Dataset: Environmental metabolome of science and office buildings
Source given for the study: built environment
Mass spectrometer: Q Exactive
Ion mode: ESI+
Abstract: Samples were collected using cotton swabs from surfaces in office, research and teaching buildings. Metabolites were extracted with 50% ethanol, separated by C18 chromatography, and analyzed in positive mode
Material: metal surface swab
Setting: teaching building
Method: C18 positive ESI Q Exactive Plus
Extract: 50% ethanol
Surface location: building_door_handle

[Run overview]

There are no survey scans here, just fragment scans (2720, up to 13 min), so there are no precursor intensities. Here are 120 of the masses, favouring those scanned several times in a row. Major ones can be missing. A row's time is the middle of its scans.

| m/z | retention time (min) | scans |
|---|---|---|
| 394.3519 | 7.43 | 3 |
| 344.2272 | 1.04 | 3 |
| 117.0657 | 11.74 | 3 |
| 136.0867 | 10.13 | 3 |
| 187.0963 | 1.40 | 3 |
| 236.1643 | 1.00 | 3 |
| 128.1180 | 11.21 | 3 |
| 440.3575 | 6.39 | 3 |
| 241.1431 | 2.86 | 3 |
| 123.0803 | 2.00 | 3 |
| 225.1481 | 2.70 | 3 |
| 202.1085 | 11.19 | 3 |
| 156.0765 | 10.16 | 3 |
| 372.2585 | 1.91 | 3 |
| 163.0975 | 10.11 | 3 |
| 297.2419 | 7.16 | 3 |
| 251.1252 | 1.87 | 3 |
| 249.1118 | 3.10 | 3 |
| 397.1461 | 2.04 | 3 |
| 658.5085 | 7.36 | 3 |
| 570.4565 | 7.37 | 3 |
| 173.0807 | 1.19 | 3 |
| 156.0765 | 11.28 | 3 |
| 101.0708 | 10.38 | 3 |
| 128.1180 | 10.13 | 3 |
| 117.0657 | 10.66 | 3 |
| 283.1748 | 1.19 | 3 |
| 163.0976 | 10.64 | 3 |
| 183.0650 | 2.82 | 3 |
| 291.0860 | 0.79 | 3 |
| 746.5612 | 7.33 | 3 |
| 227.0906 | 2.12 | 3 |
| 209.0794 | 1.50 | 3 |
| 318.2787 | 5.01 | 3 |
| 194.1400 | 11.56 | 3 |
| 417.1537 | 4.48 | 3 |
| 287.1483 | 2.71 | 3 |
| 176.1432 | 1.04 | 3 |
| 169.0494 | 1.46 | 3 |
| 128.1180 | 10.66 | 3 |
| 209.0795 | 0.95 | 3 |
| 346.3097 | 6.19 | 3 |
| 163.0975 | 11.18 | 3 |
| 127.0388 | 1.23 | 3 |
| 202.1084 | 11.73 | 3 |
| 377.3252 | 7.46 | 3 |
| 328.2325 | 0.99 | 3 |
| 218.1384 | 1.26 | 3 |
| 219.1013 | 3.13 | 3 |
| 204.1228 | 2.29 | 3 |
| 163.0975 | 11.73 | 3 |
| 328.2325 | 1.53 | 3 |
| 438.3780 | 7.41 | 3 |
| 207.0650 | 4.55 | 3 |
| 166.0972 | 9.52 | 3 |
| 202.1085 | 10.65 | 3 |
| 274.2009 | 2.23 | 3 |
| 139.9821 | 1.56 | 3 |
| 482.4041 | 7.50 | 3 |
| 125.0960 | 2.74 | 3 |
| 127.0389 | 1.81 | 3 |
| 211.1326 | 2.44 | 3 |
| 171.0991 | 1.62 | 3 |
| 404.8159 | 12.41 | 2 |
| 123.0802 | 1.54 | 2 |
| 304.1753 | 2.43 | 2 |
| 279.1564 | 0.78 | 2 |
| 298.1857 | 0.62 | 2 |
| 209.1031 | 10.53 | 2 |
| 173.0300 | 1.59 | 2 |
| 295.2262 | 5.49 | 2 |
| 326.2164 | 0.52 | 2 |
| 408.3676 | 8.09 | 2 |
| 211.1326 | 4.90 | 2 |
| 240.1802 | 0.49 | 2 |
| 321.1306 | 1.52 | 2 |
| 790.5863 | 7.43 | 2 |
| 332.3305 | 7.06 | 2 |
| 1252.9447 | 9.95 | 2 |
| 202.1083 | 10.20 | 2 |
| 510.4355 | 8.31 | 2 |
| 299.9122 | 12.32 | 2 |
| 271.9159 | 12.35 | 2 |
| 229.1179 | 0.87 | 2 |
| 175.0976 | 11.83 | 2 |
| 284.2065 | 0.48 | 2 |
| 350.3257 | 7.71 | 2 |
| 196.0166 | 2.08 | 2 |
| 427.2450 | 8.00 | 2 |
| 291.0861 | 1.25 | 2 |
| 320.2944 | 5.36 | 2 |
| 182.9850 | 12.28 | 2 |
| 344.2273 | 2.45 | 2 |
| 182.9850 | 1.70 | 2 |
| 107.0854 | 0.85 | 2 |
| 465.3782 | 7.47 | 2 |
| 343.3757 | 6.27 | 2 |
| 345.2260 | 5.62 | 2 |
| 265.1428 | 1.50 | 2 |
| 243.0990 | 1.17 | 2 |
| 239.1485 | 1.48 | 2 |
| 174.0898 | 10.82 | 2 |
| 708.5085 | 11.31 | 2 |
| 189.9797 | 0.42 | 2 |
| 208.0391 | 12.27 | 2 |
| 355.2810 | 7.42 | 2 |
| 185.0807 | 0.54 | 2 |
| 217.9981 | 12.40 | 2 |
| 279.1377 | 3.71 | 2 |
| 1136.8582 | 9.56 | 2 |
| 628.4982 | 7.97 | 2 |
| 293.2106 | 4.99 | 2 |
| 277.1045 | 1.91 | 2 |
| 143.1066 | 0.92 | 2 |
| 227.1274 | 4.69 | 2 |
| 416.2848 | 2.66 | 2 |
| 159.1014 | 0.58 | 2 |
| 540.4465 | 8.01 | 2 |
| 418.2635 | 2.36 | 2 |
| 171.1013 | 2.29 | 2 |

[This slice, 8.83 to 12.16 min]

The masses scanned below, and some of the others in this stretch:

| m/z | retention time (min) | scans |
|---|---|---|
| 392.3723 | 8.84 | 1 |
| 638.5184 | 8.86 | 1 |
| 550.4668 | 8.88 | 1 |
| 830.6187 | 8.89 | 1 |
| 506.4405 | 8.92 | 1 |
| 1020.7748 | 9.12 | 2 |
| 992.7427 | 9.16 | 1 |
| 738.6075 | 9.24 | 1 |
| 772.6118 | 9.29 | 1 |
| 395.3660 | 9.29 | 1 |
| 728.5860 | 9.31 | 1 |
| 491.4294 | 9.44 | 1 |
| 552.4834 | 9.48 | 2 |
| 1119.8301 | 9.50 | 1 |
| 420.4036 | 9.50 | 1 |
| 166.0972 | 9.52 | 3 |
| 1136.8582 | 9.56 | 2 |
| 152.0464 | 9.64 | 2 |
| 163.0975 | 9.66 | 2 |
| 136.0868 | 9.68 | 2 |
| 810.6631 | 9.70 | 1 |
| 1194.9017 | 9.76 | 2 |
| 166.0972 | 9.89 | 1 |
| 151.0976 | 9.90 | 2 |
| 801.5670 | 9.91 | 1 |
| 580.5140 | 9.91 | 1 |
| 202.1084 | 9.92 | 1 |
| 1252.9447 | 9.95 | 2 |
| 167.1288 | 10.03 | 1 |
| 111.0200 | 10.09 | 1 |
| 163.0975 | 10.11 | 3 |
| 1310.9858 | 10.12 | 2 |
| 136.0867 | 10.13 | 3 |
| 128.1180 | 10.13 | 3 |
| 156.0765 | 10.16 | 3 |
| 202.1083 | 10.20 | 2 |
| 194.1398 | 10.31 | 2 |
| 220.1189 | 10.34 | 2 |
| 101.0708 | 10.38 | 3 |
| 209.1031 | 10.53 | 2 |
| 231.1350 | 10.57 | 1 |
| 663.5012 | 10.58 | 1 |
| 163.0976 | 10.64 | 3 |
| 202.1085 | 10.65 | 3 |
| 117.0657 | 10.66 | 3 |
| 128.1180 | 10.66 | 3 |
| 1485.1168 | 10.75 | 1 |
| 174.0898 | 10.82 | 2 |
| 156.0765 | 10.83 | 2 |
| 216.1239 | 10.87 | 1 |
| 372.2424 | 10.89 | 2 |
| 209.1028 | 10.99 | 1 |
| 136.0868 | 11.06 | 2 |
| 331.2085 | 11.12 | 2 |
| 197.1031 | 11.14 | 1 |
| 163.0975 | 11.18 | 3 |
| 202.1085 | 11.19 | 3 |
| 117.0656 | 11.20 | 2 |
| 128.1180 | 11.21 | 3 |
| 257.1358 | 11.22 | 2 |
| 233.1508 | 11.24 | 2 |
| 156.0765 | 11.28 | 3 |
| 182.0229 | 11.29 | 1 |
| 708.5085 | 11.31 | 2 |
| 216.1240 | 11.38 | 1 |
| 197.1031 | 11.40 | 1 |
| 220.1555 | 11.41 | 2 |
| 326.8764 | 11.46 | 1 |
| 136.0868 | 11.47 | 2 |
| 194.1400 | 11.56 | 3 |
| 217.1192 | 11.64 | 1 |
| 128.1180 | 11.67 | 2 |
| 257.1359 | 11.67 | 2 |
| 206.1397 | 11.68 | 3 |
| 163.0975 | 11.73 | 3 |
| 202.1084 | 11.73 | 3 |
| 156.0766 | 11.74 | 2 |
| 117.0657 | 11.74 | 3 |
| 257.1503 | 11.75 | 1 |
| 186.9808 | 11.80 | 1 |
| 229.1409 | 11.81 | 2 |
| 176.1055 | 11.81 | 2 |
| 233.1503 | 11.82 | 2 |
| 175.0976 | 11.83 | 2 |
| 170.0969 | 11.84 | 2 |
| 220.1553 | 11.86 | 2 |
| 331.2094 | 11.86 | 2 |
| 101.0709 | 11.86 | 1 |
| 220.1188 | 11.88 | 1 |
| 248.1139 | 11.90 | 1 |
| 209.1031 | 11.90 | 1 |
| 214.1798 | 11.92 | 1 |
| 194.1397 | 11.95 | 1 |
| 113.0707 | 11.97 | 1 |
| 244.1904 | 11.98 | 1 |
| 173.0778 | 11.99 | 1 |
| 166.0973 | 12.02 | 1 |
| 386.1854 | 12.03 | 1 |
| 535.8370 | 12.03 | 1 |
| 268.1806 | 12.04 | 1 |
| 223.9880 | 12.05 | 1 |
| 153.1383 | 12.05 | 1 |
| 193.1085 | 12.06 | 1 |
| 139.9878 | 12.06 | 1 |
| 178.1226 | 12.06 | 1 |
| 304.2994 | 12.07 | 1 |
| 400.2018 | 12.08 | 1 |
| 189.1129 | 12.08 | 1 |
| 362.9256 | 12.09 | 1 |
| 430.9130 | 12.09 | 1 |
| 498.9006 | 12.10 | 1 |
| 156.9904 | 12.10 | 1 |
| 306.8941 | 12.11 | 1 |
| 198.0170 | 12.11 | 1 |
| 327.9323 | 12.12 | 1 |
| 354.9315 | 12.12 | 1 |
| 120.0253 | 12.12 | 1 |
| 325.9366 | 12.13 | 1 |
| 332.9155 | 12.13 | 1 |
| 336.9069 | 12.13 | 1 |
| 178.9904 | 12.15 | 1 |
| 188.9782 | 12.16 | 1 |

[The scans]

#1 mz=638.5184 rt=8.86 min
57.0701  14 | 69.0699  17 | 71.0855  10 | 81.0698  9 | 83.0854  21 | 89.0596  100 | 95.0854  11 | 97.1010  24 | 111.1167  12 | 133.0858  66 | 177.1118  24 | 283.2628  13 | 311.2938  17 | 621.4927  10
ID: The ion is C34H72NO9+. Confidence 0.98. Class: Organooxygen compounds.
Fragment ions:
621.4927 C34H69O9+ (NH3 lost)
311.2938 C20H39O2+
283.2628 C18H35O2+
111.1167 C8H15+
97.1010 C7H13+
95.0854 C7H11+
83.0854 C6H11+
81.0698 C6H9+
71.0855 C5H11+
69.0699 C5H9+
57.0701 C4H9+

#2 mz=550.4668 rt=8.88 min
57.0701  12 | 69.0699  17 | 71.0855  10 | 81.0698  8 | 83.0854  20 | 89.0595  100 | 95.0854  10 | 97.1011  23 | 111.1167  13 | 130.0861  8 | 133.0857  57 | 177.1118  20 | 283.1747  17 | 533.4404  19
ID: The ion is C30H64NO7+. Confidence 0.95. Class: Organooxygen compounds.
Fragment ions:
533.4404 C30H61O7+ (NH3 lost)
283.1747 C12H27O7+
111.1167 C8H15+
97.1011 C7H13+
95.0854 C7H11+
83.0854 C6H11+
81.0698 C6H9+
71.0855 C5H11+
69.0699 C5H9+
57.0701 C4H9+

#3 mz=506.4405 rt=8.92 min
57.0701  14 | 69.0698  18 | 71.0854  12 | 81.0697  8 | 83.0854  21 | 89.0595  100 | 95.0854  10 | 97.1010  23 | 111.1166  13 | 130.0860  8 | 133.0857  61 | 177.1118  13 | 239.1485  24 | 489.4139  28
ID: The ion is C28H60NO6+. Confidence 1.00. Class: Organooxygen compounds.
Fragment ions:
489.4139 C28H57O6+ (NH3 lost)
239.1485 C10H23O6+
111.1166 C8H15+
97.1010 C7H13+
95.0854 C7H11+
83.0854 C6H11+
81.0697 C6H9+
71.0854 C5H11+
69.0698 C5H9+
57.0701 C4H9+

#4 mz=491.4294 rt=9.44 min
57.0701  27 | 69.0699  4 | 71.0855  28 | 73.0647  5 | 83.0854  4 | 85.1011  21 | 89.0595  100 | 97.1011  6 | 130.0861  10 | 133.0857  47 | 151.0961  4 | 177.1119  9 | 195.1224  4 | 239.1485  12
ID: Likely formula C28H58O6 ([M+H]+, ion C28H59O6+). Confidence 0.97. Class: Organooxygen compounds.
Fragment ions:
239.1485 C10H23O6+
195.1224 C8H19O5+
151.0961 C6H15O4+
97.1011 C7H13+
85.1011 C6H13+
73.0647 C4H9O+
71.0855 C5H11+
57.0701 C4H9+

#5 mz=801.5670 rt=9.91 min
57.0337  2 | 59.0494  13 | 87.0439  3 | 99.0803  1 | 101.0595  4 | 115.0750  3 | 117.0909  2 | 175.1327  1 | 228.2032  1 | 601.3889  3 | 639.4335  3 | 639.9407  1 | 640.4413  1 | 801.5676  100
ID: Likely formula C42H82O12 ([M+Na]+, ion C42H82NaO12+). Another ion of the same compound would help confirm this. Confidence 0.75.
Fragment ions:
801.5676 C42H82NaO12+ (precursor)
175.1327 C9H19O3+
117.0909 C6H13O2+
115.0750 C6H11O2+
101.0595 C5H9O2+
99.0803 C6H11O+
87.0439 C4H7O2+
59.0494 C3H7O+
57.0337 C3H5O+

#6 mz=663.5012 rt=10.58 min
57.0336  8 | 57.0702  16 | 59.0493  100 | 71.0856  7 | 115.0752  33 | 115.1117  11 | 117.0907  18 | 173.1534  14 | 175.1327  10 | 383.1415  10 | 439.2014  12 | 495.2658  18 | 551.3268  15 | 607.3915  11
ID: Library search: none. Tentative formulas, best first: C36H71O10+, score 0.16. Small ions: 173.1534 C10H21O2+, 117.0907 C6H13O2+, 115.1117 C7H15O+, 115.0752 C6H11O2+, 71.0856 C5H11+, 59.0493 C3H7O+, 57.0702 C4H9+, 57.0336 C3H5O+.

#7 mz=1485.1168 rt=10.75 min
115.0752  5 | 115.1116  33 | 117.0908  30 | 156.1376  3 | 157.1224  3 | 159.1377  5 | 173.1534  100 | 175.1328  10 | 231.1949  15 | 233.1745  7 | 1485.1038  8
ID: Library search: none. Formula: undetermined. Small ions: 173.1534 C10H21O2+, 159.1377 C9H19O2+, 117.0908 C6H13O2+, 115.1116 C7H15O+, 115.0752 C6H11O2+.

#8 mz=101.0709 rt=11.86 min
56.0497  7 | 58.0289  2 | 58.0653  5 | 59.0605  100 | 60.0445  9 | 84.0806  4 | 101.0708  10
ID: Likely formula C4H8N2O ([M+H]+, ion C4H9N2O+). Confidence 0.80.
Fragment ions:
101.0708 C4H9N2O+ (precursor)
60.0445 C2H6NO+ (C2H3N lost)
59.0605 C2H7N2+ (C2H2O lost)
58.0653 C3H8N+ (HNCO lost)
56.0497 C3H6N+ (CH3NO lost)

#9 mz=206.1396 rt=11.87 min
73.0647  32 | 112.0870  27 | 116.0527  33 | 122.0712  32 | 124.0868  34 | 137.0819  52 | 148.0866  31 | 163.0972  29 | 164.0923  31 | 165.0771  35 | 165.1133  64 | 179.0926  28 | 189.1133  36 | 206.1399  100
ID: Tentative composition C10H16N5+. Confidence 0.88.
Fragment ions:
206.1399 C10H16N5+ (precursor)
189.1133 C10H13N4+ (NH3 lost)
165.1133 C8H13N4+ (C2H3N lost)
164.0923 C7H10N5+ (C3H6 lost)
163.0972 C8H11N4+ (C2H5N lost)
148.0866 C8H10N3+ (C2H6N2 lost)
137.0819 C6H9N4+ (C4H7N lost)
124.0868 C6H10N3+ (C4H6N2 lost)
122.0712 C6H8N3+ (C4H8N2 lost)
112.0870 C5H10N3+ (C5H6N2 lost)

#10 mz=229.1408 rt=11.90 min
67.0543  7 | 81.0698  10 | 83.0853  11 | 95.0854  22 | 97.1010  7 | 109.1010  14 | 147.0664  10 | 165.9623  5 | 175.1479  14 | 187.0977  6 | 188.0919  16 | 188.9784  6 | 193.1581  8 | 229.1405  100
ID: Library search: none. Formula: undetermined.

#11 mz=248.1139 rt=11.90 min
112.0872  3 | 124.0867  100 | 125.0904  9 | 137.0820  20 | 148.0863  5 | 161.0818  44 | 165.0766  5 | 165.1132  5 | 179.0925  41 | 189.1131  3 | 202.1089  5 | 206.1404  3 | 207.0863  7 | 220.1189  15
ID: Tentative composition C11H14N5O2+. Confidence 0.61.
Fragment ions:
220.1189 C10H14N5O+ (CO lost)
207.0863 C9H11N4O2+ (C2H3N lost)
202.1089 C10H12N5+ (CH2O2 lost)
179.0925 C8H11N4O+ (C3H3NO lost)
165.1132 C8H13N4+ (C3HNO2 lost)
165.0766 C7H9N4O+ (C4H5NO lost)
161.0818 C8H9N4+ (C3H5NO2 lost)
148.0863 C8H10N3+
137.0820 C6H9N4+
124.0867 C6H10N3+

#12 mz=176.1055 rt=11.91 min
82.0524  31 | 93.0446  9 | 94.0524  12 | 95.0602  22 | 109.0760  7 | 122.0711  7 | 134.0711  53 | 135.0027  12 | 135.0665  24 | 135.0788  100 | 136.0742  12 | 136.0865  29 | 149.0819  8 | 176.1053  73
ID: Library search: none. Formula: undetermined. Small ions: 149.0819 C7H9N4+, 136.0865 C7H10N3+, 135.0665 C6H7N4+, 134.0711 C7H8N3+, 122.0711 C6H8N3+, 109.0760 C6H9N2+.

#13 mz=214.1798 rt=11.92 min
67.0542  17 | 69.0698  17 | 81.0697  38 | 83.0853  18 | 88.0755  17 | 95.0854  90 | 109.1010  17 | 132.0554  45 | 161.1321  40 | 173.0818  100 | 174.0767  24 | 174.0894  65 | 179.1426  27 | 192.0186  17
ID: Likely formula C12H20O2 ([M+NH4]+, ion C12H24NO2+). Confidence 0.76.
Fragment ions:
179.1426 C12H19O+ (H2O + NH3 lost)
161.1321 C12H17+ (2 H2O + NH3 lost)
109.1010 C8H13+
95.0854 C7H11+
83.0853 C6H11+
81.0697 C6H9+
69.0698 C5H9+
67.0542 C5H7+

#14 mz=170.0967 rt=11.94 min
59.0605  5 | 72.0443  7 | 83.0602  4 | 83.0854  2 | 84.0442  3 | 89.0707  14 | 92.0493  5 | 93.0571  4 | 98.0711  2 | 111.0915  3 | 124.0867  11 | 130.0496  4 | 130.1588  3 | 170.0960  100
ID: Tentative composition C12H12N+.

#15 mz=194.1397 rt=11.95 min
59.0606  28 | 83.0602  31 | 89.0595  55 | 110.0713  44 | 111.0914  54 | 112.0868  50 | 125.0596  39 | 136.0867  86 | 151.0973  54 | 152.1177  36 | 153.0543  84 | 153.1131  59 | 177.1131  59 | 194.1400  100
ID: Tentative composition C9H16N5+. Confidence 0.88.
Fragment ions:
194.1400 C9H16N5+ (precursor)
153.1131 C7H13N4+ (C2H3N lost)
152.1177 C8H14N3+ (CH2N2 lost)
151.0973 C7H11N4+ (C2H5N lost)
136.0867 C7H10N3+ (C2H6N2 lost)
112.0868 C5H10N3+ (C4H6N2 lost)
111.0914 C6H11N2+ (C3H5N3 lost)
110.0713 C5H8N3+ (C4H8N2 lost)
83.0602 C4H7N2+
59.0606 C2H7N2+

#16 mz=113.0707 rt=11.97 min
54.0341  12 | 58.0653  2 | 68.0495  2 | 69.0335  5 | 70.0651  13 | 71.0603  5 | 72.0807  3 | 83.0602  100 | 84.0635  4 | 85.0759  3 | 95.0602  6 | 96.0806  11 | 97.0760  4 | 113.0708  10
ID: Likely formula C5H8N2O ([M+H]+, ion C5H9N2O+). Confidence 0.76.
Fragment ions:
113.0708 C5H9N2O+ (precursor)
95.0602 C5H7N2+ (H2O lost)
83.0602 C4H7N2+ (CH2O lost)
71.0603 C3H7N2+ (C2H2O lost)
70.0651 C4H8N+ (HNCO lost)
69.0335 C4H5O+ (CH4N2 lost)
54.0341 C3H4N+ (C2H5NO lost)

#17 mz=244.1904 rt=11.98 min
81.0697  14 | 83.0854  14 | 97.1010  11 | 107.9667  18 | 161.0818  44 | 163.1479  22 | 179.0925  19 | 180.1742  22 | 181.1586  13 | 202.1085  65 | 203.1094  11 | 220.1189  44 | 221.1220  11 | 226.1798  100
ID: Likely formula C13H25NO3 ([M+H]+, ion C13H26NO3+).

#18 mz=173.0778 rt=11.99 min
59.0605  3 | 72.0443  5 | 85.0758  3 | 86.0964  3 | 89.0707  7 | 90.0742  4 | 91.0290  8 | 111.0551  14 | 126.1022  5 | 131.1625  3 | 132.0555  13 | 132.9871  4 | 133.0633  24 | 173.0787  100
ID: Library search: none. Formula: undetermined. Small ions: 111.0551 C5H7N2O+, 91.0290 C5H3N2+.

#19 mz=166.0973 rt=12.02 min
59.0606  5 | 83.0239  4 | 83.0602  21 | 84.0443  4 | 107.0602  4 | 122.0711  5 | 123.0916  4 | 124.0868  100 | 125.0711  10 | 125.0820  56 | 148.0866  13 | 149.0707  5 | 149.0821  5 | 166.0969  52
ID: Likely formula C8H11N3O ([M+H]+, ion C8H12N3O+). Confidence 0.89.
Fragment ions:
166.0969 C8H12N3O+ (precursor)
149.0707 C8H9N2O+ (NH3 lost)
148.0866 C8H10N3+ (H2O lost)
125.0711 C6H9N2O+ (C2H3N lost)
124.0868 C6H10N3+ (C2H2O lost)
122.0711 C6H8N3+ (C2H4O lost)
84.0443 C4H6NO+ (C4H6N2 lost)
83.0602 C4H7N2+ (C4H5NO lost)
59.0606 C2H7N2+
Chance of each structure for C8H11N3O [M+H]+:
N-(2,5-dimethylpyrimidin-4-yl)acetamide, CC(=O)Nc1nc(C)ncc1C (in silico) 0.09
CC(=O)Nc1cnc(C)nc1C (in silico) 0.04
CC(=O)Nc1nc(C)cnc1C (in silico) 0.04
none of these 0.83

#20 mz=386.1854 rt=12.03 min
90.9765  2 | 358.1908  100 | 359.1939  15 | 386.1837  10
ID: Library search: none. Tentative formulas, best first: C24H24N3O2+, score 0.41. Neutral losses: CO to 358.1908.

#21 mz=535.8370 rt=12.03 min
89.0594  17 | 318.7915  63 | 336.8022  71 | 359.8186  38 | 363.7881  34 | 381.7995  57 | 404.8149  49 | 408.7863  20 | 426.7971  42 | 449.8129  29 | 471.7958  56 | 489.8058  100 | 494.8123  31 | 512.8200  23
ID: Likely inorganic or metal-containing ion. Confidence 0.80.

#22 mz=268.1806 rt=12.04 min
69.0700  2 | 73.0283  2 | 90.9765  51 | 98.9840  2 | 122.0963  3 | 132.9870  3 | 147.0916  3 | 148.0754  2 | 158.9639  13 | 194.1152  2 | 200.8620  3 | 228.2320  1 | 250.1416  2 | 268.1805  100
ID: Tentative composition C17H22N3+. This spectrum alone may not be enough to confirm it.

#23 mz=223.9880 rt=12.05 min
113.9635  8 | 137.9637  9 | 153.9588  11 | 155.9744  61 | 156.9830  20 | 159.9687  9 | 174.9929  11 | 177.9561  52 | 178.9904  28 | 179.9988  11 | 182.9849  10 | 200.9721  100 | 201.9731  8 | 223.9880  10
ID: Likely inorganic or metal-containing ion. Confidence 0.80.

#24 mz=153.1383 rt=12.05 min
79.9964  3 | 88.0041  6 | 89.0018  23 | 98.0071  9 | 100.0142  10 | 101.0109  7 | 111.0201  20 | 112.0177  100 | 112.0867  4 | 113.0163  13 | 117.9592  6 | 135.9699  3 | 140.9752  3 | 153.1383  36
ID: The ion is C9H17N2+. This scan alone may not settle the call. Much of the strong signal is not assigned to this ion.

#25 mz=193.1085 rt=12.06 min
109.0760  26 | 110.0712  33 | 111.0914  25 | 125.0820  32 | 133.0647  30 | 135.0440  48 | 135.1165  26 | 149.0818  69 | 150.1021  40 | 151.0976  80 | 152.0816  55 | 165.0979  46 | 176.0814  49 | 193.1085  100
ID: Tentative composition C9H13N4O+. Another ion of the same compound would help confirm this. Confidence 0.78.
Fragment ions:
193.1085 C9H13N4O+ (precursor)
176.0814 C9H10N3O+ (NH3 lost)
152.0816 C7H10N3O+ (C2H3N lost)
151.0976 C7H11N4+ (C2H2O lost)
150.1021 C8H12N3+ (HNCO lost)
149.0818 C7H9N4+ (C2H4O lost)
125.0820 C5H9N4+ (C4H4O lost)
111.0914 C6H11N2+ (C3H2N2O lost)
110.0712 C5H8N3+ (C4H5NO lost)
109.0760 C6H9N2+ (C3H4N2O lost)

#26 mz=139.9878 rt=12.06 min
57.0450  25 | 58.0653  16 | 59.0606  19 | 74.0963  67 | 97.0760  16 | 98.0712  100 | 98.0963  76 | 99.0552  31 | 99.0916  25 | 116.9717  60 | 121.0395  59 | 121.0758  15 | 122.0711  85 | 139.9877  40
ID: Likely inorganic or metal-containing ion. This scan alone may not settle the call. Confidence 0.78.

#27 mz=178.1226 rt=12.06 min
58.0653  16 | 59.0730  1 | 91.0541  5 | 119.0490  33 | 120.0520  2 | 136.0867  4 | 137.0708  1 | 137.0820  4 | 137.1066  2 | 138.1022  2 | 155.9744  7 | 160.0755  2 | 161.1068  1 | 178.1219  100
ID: Likely formula C11H16NO ([M]+, ion C11H16NO+). Confidence 0.85.
Fragment ions:
178.1219 C11H16NO+ (precursor)
119.0490 C8H7O+ (C3H9N lost)
91.0541 C7H7+ (C4H9NO lost)
58.0653 C3H8N+
Chance of each structure for C11H16NO [M]+:
trimethyl(phenacyl)azanium, C[N+](C)(C)CC(=O)c1ccccc1 0.15
(2-formylphenyl)methyl-trimethylazanium, C[N+](C)(C)Cc1ccccc1C=O 0.13
(4-formylphenyl)methyl-trimethylazanium, C[N+](C)(C)Cc1ccc(C=O)cc1 0.04
none of these 0.68

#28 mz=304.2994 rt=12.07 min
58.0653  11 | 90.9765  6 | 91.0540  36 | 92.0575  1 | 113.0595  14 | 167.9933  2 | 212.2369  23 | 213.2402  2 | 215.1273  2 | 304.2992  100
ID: [M]+ of C21H38N; probably Benzododecinium, CCCCCCCCCCCC[N+](C)(C)Cc1ccccc1 or a near isomer. Confidence 0.70. Class: Benzene and substituted derivatives.
Fragment ions:
304.2992 C21H38N+ (precursor)
212.2369 C14H30N+ (C7H8 lost)
91.0540 C7H7+
58.0653 C3H8N+

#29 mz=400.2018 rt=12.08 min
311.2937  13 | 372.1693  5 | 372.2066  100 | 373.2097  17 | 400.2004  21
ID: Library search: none. Tentative formulas, best first: C25H26N3O2+, score 0.14. Neutral losses: CO to 372.2066.

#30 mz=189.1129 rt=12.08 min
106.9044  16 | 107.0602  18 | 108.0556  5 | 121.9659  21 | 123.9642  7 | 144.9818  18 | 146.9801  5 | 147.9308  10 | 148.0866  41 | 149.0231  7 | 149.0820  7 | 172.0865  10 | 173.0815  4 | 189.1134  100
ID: The ion is C10H13N4+.

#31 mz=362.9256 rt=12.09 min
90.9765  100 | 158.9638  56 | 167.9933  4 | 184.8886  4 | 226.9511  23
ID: Likely salt cluster ion. Confidence 0.80.

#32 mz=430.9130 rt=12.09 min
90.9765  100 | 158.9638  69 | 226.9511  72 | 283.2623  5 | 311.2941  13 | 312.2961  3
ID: Likely salt cluster ion. Confidence 0.84.

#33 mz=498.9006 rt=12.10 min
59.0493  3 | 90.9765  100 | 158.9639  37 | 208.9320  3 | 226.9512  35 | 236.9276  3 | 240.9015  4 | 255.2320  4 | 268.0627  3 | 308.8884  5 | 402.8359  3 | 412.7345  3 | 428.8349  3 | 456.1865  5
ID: Likely salt cluster ion. Confidence 0.96.

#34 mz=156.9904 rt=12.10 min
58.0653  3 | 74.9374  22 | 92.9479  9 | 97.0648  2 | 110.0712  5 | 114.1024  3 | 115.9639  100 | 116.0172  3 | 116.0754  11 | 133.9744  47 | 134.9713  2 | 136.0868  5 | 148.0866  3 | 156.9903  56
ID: Probably not a sample metabolite as such: nickel adduct ion, NiC4H7N2O+. Confidence 0.62.

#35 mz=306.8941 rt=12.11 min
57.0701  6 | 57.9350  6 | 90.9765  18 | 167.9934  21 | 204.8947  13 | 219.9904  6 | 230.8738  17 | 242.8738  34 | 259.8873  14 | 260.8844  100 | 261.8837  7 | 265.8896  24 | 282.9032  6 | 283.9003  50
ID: Likely inorganic or metal-containing ion. Confidence 0.80.

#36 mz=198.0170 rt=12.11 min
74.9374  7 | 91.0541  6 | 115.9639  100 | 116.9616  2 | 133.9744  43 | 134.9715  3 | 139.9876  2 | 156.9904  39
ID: Likely inorganic or metal-containing ion. Confidence 0.80.

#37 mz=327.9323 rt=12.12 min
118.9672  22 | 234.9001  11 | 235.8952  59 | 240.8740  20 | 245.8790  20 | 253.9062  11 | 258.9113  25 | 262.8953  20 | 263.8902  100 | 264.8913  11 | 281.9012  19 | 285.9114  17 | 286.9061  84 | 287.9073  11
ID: Likely inorganic or metal-containing ion. Confidence 0.80.

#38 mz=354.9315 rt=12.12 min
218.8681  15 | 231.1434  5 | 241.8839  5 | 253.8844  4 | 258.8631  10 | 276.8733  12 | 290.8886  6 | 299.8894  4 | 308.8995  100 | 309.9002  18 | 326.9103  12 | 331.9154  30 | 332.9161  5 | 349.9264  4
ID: Likely inorganic or metal-containing ion. Confidence 0.80.

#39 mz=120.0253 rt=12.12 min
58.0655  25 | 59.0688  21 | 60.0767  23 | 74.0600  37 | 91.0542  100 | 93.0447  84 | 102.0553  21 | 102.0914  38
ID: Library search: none. Formula: undetermined.

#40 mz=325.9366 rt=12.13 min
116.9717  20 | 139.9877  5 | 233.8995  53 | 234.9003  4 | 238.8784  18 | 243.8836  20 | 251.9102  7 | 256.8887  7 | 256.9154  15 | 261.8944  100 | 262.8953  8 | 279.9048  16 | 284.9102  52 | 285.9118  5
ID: Likely inorganic or metal-containing ion. Confidence 0.80.

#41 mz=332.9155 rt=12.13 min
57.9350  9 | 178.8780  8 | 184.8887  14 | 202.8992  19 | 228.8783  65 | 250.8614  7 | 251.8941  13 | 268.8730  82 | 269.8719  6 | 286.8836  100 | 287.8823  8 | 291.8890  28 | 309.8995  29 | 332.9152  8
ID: Likely inorganic or metal-containing ion. Confidence 0.80.

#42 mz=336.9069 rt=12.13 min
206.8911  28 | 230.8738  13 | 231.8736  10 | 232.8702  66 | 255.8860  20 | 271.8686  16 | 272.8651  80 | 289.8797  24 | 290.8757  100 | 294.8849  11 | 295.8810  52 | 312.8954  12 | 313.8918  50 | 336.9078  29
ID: Likely inorganic or metal-containing ion. Confidence 0.80.

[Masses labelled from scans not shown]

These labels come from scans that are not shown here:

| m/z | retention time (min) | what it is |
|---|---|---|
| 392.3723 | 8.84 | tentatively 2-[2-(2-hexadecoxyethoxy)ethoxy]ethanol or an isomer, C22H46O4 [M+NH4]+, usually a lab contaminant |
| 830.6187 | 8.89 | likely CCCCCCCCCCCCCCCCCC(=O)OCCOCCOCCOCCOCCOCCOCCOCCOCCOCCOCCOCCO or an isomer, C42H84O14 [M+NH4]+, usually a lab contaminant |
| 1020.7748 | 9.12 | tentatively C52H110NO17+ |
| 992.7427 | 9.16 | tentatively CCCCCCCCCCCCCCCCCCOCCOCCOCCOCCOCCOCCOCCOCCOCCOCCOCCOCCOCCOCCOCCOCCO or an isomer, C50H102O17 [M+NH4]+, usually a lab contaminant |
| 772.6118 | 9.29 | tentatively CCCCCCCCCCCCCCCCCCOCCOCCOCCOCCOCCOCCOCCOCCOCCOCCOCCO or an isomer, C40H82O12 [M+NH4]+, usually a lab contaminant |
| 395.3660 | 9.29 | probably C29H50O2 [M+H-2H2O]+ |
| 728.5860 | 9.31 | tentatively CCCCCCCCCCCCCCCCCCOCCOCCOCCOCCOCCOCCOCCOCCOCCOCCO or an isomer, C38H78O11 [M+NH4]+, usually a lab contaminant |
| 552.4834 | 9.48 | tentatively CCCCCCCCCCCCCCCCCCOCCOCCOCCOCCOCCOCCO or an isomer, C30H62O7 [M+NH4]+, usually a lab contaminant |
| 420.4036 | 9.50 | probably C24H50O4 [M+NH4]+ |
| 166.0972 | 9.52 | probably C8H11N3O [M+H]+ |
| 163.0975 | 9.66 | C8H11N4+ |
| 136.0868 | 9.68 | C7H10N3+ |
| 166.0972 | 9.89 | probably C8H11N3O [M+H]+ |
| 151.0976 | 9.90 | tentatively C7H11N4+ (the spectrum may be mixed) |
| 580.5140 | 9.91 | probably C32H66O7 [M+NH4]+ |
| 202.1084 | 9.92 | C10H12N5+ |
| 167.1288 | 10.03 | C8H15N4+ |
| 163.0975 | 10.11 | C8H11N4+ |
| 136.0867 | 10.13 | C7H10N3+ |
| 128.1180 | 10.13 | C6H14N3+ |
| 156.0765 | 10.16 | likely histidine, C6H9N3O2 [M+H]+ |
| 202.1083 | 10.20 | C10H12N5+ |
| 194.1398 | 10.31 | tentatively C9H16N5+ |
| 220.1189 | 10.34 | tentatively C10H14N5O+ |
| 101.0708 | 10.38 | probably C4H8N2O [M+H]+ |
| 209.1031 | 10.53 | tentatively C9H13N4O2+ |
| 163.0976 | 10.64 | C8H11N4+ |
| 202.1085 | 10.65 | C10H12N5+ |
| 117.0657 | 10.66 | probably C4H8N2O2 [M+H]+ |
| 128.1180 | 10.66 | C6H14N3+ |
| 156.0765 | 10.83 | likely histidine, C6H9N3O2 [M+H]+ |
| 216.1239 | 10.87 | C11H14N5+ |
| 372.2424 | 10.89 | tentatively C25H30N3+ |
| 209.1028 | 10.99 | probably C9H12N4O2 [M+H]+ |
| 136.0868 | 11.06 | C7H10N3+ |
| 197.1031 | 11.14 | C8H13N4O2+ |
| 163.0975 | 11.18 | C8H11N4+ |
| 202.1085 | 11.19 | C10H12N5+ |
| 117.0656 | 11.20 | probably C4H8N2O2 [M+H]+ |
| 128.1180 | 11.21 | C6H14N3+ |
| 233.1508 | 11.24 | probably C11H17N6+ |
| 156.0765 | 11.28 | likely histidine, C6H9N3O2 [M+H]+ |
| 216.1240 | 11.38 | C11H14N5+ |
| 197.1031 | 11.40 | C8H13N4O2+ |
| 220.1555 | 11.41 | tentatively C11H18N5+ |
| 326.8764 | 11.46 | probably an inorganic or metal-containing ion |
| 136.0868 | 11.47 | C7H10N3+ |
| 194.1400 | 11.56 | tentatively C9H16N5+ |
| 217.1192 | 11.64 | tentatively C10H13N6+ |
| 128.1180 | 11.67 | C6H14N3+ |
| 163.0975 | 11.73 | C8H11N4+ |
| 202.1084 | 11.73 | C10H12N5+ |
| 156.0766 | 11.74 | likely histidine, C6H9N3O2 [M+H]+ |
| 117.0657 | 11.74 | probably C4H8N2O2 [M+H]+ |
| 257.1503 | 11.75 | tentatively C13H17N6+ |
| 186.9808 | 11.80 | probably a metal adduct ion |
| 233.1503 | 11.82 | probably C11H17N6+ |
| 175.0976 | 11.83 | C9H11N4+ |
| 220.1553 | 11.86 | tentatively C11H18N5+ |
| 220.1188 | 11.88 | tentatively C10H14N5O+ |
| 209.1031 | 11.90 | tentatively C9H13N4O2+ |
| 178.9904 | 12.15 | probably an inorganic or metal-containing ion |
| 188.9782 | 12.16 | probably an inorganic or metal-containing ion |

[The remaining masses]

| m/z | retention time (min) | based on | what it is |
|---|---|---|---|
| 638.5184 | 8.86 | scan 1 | C34H72NO9+, in a PEG-type series, so probably a contaminant |
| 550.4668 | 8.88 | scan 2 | C30H64NO7+, in a PEG-type series, so probably a contaminant |
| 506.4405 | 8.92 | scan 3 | C28H60NO6+, in a PEG-type series, so probably a contaminant |
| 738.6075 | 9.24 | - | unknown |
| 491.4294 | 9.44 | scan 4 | probably C28H58O6 [M+H]+ |
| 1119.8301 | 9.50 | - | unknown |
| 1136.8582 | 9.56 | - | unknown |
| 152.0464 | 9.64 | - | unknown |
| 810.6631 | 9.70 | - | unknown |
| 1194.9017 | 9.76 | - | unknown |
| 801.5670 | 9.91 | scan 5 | probably C42H82O12 [M+Na]+ |
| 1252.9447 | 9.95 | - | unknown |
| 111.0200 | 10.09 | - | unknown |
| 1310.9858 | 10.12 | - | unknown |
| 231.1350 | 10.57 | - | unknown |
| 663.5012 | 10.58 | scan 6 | unknown |
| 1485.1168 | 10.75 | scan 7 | unknown |
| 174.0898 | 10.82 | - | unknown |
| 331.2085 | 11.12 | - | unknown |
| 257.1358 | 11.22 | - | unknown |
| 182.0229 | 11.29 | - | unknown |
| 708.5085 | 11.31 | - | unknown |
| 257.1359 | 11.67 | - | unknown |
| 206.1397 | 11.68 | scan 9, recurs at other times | tentatively C10H16N5+ (perhaps background, or a peak's tail) |
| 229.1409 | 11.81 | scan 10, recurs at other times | unknown (perhaps background, or a peak's tail) |
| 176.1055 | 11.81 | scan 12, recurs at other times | unknown (perhaps background, or a peak's tail) |
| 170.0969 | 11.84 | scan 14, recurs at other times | tentatively C12H12N+ (perhaps background, or a peak's tail) |
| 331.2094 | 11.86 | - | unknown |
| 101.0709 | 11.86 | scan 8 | probably C4H8N2O [M+H]+ |
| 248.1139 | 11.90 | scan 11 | tentatively C11H14N5O2+ |
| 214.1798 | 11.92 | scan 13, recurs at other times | probably C12H20O2 [M+NH4]+ (perhaps background, or a peak's tail) |
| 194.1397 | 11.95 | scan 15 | tentatively C9H16N5+ |
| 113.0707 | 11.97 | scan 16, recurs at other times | probably C5H8N2O [M+H]+ (perhaps background, or a peak's tail) |
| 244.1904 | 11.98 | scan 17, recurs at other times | probably C13H25NO3 [M+H]+ (perhaps background, or a peak's tail) |
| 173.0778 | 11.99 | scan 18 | unknown |
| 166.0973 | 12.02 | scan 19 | probably C8H11N3O [M+H]+ |
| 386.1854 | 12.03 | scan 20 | unknown |
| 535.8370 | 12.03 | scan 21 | probably an inorganic or metal-containing ion |
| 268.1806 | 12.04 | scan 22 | tentatively C17H22N3+ |
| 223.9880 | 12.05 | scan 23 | probably an inorganic or metal-containing ion |
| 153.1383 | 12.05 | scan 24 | probably C9H17N2+ (the spectrum may be mixed) |
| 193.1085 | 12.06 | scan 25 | tentatively C9H13N4O+ |
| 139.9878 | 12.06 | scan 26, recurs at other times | probably an inorganic or metal-containing ion (perhaps background, or a peak's tail) |
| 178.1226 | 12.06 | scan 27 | probably C11H16NO [M]+ |
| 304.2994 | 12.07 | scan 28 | likely Benzododecinium or an isomer, C21H38N [M]+, usually a lab contaminant |
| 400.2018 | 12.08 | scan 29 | unknown |
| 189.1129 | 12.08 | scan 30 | probably C10H13N4+ |
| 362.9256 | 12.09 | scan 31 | probably a salt cluster ion |
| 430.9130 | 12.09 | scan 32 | probably a salt cluster ion |
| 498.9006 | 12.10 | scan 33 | probably a salt cluster ion |
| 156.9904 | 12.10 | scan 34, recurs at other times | probably a nickel adduct ion (perhaps background, or a peak's tail) |
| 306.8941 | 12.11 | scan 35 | probably an inorganic or metal-containing ion |
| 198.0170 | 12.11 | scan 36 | probably an inorganic or metal-containing ion |
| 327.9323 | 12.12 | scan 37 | probably an inorganic or metal-containing ion |
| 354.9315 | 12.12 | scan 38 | probably an inorganic or metal-containing ion |
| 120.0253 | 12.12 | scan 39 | unknown |
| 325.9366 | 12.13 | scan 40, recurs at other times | probably an inorganic or metal-containing ion (perhaps background, or a peak's tail) |
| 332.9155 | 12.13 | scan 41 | probably an inorganic or metal-containing ion |
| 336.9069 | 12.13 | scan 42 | probably an inorganic or metal-containing ion |